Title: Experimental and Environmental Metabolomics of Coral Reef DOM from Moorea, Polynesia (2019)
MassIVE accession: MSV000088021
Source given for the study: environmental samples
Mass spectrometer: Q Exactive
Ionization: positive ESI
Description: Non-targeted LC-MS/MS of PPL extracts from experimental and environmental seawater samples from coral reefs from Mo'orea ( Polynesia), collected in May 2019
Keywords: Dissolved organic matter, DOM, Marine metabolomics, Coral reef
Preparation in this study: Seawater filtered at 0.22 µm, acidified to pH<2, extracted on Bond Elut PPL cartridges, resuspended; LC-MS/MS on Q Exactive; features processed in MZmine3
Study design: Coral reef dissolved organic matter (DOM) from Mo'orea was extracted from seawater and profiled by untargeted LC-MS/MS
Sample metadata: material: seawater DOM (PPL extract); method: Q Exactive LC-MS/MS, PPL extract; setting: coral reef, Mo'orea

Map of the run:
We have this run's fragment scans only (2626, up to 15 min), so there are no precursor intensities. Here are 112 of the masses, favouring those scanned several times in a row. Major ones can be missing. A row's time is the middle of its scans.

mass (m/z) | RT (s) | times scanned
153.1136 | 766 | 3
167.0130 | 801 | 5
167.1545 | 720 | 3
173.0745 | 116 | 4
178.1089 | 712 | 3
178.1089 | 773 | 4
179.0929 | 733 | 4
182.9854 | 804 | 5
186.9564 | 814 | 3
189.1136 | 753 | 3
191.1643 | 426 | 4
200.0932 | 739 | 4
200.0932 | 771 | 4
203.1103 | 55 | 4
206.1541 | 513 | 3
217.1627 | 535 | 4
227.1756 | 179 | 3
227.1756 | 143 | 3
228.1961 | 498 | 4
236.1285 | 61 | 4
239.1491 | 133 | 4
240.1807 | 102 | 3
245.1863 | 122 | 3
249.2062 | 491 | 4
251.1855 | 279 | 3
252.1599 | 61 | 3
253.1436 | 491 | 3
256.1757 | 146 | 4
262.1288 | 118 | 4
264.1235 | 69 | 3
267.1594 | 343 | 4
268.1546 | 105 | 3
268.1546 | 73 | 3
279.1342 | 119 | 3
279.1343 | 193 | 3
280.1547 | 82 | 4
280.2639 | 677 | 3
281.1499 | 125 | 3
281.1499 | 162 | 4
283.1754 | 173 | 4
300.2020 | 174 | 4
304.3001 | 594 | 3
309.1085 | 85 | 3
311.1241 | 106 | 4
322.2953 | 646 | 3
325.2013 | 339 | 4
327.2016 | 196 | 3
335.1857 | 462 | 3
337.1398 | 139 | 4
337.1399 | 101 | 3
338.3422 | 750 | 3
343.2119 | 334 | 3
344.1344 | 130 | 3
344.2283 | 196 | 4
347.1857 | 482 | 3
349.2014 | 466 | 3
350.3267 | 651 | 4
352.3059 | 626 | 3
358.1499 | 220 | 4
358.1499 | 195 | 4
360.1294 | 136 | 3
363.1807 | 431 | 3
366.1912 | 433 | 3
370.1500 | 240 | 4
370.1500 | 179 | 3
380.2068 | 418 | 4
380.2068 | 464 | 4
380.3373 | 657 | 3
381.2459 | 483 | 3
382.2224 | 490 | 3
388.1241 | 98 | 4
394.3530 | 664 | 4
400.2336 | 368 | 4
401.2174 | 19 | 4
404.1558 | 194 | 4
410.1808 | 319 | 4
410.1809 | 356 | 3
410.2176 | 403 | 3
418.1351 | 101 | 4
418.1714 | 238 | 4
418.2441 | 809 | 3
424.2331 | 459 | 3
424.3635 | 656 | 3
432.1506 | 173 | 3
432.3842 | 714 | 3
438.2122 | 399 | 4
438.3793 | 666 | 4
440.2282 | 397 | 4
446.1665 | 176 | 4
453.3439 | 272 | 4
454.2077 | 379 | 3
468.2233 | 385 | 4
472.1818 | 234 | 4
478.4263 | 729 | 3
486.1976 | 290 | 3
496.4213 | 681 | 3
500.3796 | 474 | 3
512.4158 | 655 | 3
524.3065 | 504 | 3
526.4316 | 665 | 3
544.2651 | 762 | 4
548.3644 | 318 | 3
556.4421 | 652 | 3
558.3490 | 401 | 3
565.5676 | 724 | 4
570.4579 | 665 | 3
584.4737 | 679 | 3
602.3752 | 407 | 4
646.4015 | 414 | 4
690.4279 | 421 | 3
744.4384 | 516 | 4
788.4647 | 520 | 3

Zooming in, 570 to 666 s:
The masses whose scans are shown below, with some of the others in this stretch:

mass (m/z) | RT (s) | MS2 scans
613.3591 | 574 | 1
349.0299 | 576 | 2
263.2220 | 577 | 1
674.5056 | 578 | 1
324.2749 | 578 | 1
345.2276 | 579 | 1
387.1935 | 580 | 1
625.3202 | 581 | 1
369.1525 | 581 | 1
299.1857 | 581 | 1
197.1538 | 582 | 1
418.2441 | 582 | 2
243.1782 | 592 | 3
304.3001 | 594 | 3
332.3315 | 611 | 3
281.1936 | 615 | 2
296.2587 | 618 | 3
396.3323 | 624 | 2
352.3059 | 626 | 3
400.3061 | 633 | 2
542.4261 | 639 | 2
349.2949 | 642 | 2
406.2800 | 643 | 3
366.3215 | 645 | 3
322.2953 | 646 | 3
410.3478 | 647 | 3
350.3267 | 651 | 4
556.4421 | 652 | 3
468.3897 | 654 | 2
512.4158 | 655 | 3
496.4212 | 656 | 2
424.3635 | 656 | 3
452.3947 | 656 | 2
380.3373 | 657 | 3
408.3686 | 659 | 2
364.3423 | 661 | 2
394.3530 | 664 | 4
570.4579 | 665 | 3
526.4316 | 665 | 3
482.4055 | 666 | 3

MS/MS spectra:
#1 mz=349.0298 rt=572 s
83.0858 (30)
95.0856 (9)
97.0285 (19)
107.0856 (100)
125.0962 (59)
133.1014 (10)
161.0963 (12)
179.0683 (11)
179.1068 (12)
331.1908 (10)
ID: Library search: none. Candidate ion formulas, none certain: C14H14BrN4O2+ 0.36. Fragments with one fitting formula: 133.1014 C10H13+, 125.0962 C8H13O+, 107.0856 C8H11+, 97.0285 C5H5O2+, 95.0856 C7H11+, 83.0858 C6H11+.

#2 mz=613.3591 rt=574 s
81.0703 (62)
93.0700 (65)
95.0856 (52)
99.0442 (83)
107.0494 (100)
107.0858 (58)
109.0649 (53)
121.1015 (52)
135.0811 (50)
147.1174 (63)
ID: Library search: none. Candidate ion formulas, none certain: C32H53O11+ 0.85. Top candidate: [M+H]+ of C32H52O11. If C32H53O11+: fragment formulas: 147.1174 C11H15+, 135.0811 C9H11O+, 121.1015 C9H13+, 109.0649 C7H9O+, 107.0858 C8H11+, 107.0494 C7H7O+, 99.0442 C5H7O2+, 95.0856 C7H11+, 93.0700 C7H9+, 81.0703 C6H9+.

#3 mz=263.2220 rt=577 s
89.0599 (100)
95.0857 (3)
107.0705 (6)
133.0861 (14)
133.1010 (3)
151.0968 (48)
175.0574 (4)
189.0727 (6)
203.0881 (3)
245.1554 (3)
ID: Tentatively 2-[2-(2-octoxyethoxy)ethoxy]ethanol, CCCCCCCCOCCOCCOCCO or a related isomer (C14H30O4, [M+H]+). Confidence 0.50.
Fragment ions:
  151.0968 C6H15O4+
  107.0705 C4H11O3+
Chance of each structure for C14H30O4 [M+H]+:
  2-[2-(2-octoxyethoxy)ethoxy]ethanol, CCCCCCCCOCCOCCOCCO (0.14)
  other (0.86)

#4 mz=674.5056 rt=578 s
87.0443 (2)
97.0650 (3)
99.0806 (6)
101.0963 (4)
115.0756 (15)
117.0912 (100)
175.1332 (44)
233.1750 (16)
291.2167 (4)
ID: [M+NH4]+ of C33H68O12, probably PPG (11), CC(O)COC(C)COC(C)COC(C)COC(C)COC(C)COC(C)COC(C)COC(C)COC(C)COC(C)CO. Confidence 0.71.
Fragment ions:
  233.1750 C12H25O4+
  175.1332 C9H19O3+
  117.0912 C6H13O2+
  115.0756 C6H11O2+
  101.0963 C6H13O+
  99.0806 C6H11O+
Chance of each structure for C33H68O12 [M+NH4]+:
  PPG (11), CC(O)COC(C)COC(C)COC(C)COC(C)COC(C)COC(C)COC(C)COC(C)COC(C)COC(C)CO (0.71)
  other (0.29)

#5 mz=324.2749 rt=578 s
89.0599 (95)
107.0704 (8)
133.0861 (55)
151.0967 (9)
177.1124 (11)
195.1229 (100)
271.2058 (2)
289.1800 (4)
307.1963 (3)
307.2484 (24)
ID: [M+NH4]+ of C16H34O5, probably CCCCCCCCOCCOCCOCCOCCO. Confidence 0.72.
Fragment ions:
  307.2484 C16H35O5+
  195.1229 C8H19O5+
  177.1124 C8H17O4+
  151.0967 C6H15O4+
  133.0861 C6H13O3+
  107.0704 C4H11O3+
  89.0599 C4H9O2+
Chance of each structure for C16H34O5 [M+NH4]+:
  CCCCCCCCOCCOCCOCCOCCO (0.72)
  other (0.28)

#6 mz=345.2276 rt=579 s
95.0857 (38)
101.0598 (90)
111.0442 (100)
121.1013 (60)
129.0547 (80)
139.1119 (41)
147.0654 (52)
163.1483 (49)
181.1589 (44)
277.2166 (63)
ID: C18H33O6+; most likely C18H32O6 as [M+H]+. No structure assigned. Confidence 0.89.
Fragment ions:
  181.1589 C12H21O+
  163.1483 C12H19+
  147.0654 C6H11O4+
  139.1119 C9H15O+
  129.0547 C6H9O3+
  121.1013 C9H13+
  111.0442 C6H7O2+
  101.0598 C5H9O2+
  95.0857 C7H11+

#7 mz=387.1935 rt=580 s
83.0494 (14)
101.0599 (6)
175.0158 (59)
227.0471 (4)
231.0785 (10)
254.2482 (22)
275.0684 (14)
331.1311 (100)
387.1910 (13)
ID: C21H27N2O5+; most likely C21H26N2O5 as [M+H]+. No structure assigned.

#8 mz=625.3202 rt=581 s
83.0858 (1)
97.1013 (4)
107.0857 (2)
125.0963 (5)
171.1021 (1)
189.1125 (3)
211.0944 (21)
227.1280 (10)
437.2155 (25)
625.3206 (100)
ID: Best ion formula, uncertain: C30H50NaO12+.
Fragment ions:
  625.3206 precursor
  437.2155 C21H34NaO8+
  227.1280 C12H19O4+
  211.0944 C9H16NaO4+
  189.1125 C9H17O4+
  171.1021 C9H15O3+
  125.0963 C8H13O+
  107.0857 C8H11+
  97.1013 C7H13+
  83.0858 C6H11+

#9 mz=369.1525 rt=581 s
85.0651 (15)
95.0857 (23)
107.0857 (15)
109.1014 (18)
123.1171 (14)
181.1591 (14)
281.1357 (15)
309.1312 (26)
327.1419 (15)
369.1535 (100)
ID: C16H26NaO8+; most likely C16H26O8 as [M+Na]+. No structure assigned. Confidence 0.87.
Fragment ions:
  369.1535 precursor
  327.1419 C14H24NaO7+
  309.1312 C14H22NaO6+
  281.1357 C13H22NaO5+
  181.1591 C12H21O+
  123.1171 C9H15+
  109.1014 C8H13+
  107.0857 C8H11+
  95.0857 C7H11+
  85.0651 C5H9O+

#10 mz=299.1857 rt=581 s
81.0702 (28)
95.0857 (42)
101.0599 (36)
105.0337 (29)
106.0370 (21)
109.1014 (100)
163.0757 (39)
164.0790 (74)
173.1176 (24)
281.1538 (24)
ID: Best ion formula, uncertain: C16H27O5+. Confidence 0.53.
Fragment ions:
  173.1176 C9H17O3+
  163.0757 C10H11O2+
  109.1014 C8H13+
  105.0337 C7H5O+
  101.0599 C5H9O2+
  95.0857 C7H11+
  81.0702 C6H9+

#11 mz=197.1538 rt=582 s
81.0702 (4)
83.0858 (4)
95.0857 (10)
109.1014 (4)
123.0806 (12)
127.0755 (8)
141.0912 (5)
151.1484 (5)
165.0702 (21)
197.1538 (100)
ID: C12H21O2+; most likely C12H20O2 as [M+H]+. No structure assigned. Confidence 0.96.
Fragment ions:
  197.1538 precursor
  151.1484 C11H19+
  141.0912 C8H13O2+
  127.0755 C7H11O2+
  123.0806 C8H11O+
  109.1014 C8H13+
  95.0857 C7H11+
  83.0858 C6H11+
  81.0702 C6H9+
Chance of each structure for C12H20O2 [M+H]+:
  3,4,5-Trimethyl-5-pentyl-5H-furan-2-one, CCCCCC1(C)OC(=O)C(C)=C1C (0.09)
  2-hexyl-2,5-dimethylfuran-3-one, CCCCCCC1(C)OC(C)=CC1=O (0.04)
  4-hexyl-5,5-dimethylfuran-2-one, CCCCCCC1=CC(=O)OC1(C)C (0.03)
  other (0.84)

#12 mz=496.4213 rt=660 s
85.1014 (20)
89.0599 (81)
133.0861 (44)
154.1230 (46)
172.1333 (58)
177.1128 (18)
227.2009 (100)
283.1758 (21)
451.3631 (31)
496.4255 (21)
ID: The ion is C26H58NO7+. Confidence 0.99.
Fragment ions:
  496.4255 precursor
  451.3631 C24H51O7+
  283.1758 C12H27O7+
  227.2009 C14H27O2+
  172.1333 C9H18NO2+
  154.1230 C9H16NO+
  85.1014 C6H13+

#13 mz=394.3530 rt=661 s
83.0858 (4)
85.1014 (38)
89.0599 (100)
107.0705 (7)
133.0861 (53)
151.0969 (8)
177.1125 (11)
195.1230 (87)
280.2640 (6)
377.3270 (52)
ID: C21H48NO5+; most likely C21H44O5 as [M+NH4]+. No structure assigned. Confidence 0.92. Class: Organooxygen compounds.
Fragment ions:
  377.3270 C21H45O5+
  280.2640 C18H34NO+
  195.1230 C8H19O5+
  151.0969 C6H15O4+
  107.0705 C4H11O3+
  85.1014 C6H13+
  83.0858 C6H11+
Chance of each structure for C21H44O5 [M+NH4]+:
  2-[2-[2-(2-tridecoxyethoxy)ethoxy]ethoxy]ethanol, CCCCCCCCCCCCCOCCOCCOCCOCCO (0.13)
  2-[2-[2-(2-tridecan-7-yloxyethoxy)ethoxy]ethoxy]ethanol, CCCCCCC(CCCCCC)OCCOCCOCCOCCO (0.06)
  CCCCCCCCCCCC(C)OCCOCCOCCOCCO (in silico) (0.04)
  other (0.77)

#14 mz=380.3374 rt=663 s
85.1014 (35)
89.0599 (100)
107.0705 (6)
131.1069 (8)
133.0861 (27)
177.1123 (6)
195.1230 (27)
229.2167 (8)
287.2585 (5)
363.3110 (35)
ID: 3,6,9,12-Tetraoxatetracosan-1-ol, CCCCCCCCCCCCOCCOCCOCCOCCO or a close isomer (C20H42O5, [M+NH4]+). Confidence 0.91.
Fragment ions:
  363.3110 C20H43O5+
  287.2585 C17H35O3+
  195.1230 C8H19O5+
  131.1069 C7H15O2+
  107.0705 C4H11O3+
  85.1014 C6H13+
Chance of each structure for C20H42O5 [M+NH4]+:
  3,6,9,12-Tetraoxatetracosan-1-ol, CCCCCCCCCCCCOCCOCCOCCOCCO (0.32)
  CCCCCCCCCCOCCOCCOCC(C)OCC(C)O (in silico) (0.07)
  other (0.61)

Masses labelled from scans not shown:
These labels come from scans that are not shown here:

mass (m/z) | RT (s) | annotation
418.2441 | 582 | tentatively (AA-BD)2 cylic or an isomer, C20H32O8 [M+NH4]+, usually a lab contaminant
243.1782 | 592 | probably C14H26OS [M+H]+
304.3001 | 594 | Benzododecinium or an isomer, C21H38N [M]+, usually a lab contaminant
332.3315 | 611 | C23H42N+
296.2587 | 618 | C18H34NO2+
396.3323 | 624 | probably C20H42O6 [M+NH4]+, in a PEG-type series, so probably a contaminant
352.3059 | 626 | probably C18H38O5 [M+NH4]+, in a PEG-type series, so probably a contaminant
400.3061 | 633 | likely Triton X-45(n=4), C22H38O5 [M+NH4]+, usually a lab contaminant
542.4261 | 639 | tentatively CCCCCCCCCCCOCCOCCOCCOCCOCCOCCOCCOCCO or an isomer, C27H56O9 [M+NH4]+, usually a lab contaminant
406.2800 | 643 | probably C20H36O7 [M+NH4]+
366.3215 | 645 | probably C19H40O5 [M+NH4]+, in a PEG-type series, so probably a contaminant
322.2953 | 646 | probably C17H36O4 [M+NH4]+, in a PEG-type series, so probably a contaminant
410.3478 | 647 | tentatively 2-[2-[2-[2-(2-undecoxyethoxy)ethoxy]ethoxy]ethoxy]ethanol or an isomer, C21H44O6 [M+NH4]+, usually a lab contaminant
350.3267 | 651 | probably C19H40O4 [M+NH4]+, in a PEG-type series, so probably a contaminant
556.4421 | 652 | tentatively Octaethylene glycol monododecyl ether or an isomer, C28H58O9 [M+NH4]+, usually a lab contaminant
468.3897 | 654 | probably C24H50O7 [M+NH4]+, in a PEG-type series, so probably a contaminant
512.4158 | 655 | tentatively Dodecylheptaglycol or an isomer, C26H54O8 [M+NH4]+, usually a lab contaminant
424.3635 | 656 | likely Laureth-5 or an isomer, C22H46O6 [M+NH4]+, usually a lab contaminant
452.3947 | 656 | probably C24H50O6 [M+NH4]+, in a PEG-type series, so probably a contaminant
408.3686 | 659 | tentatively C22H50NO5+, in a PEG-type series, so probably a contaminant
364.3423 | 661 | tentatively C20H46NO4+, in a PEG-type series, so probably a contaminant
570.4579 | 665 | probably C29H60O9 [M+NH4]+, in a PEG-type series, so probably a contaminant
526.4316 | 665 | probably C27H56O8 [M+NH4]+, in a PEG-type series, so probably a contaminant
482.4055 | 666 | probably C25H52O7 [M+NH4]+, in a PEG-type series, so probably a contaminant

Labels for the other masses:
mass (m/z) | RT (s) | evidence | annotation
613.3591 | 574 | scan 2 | not assigned
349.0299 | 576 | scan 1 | not assigned
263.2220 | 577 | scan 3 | tentatively 2-[2-(2-octoxyethoxy)ethoxy]ethanol or an isomer, C14H30O4 [M+H]+, usually a lab contaminant
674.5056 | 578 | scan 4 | likely PPG (11), C33H68O12 [M+NH4]+, usually a lab contaminant
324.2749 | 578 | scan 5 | likely CCCCCCCCOCCOCCOCCOCCO, C16H34O5 [M+NH4]+, usually a lab contaminant
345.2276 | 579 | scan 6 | probably C18H32O6 [M+H]+
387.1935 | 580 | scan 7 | probably C21H26N2O5 [M+H]+
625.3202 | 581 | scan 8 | tentatively C30H50NaO12+
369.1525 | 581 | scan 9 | probably C16H26O8 [M+Na]+
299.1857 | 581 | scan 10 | tentatively C16H27O5+
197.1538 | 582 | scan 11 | probably C12H20O2 [M+H]+
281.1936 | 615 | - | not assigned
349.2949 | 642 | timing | probably [M+H]+ of the molecule that gives 366.3215 (C19H40O5), in a PEG-type series, so probably a contaminant
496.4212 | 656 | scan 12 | C26H58NO7+, in a PEG-type series, so probably a contaminant
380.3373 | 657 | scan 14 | 3,6,9,12-Tetraoxatetracosan-1-ol or an isomer, C20H42O5 [M+NH4]+, usually a lab contaminant
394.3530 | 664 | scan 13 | probably C21H44O5 [M+NH4]+, in a PEG-type series, so probably a contaminant

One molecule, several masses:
- At 645 s, 2 masses probably come from one molecule, C19H40O5, in a PEG-type series, so probably a contaminant: 366.3215 [M+NH4]+ and 349.2949 [M+H]+.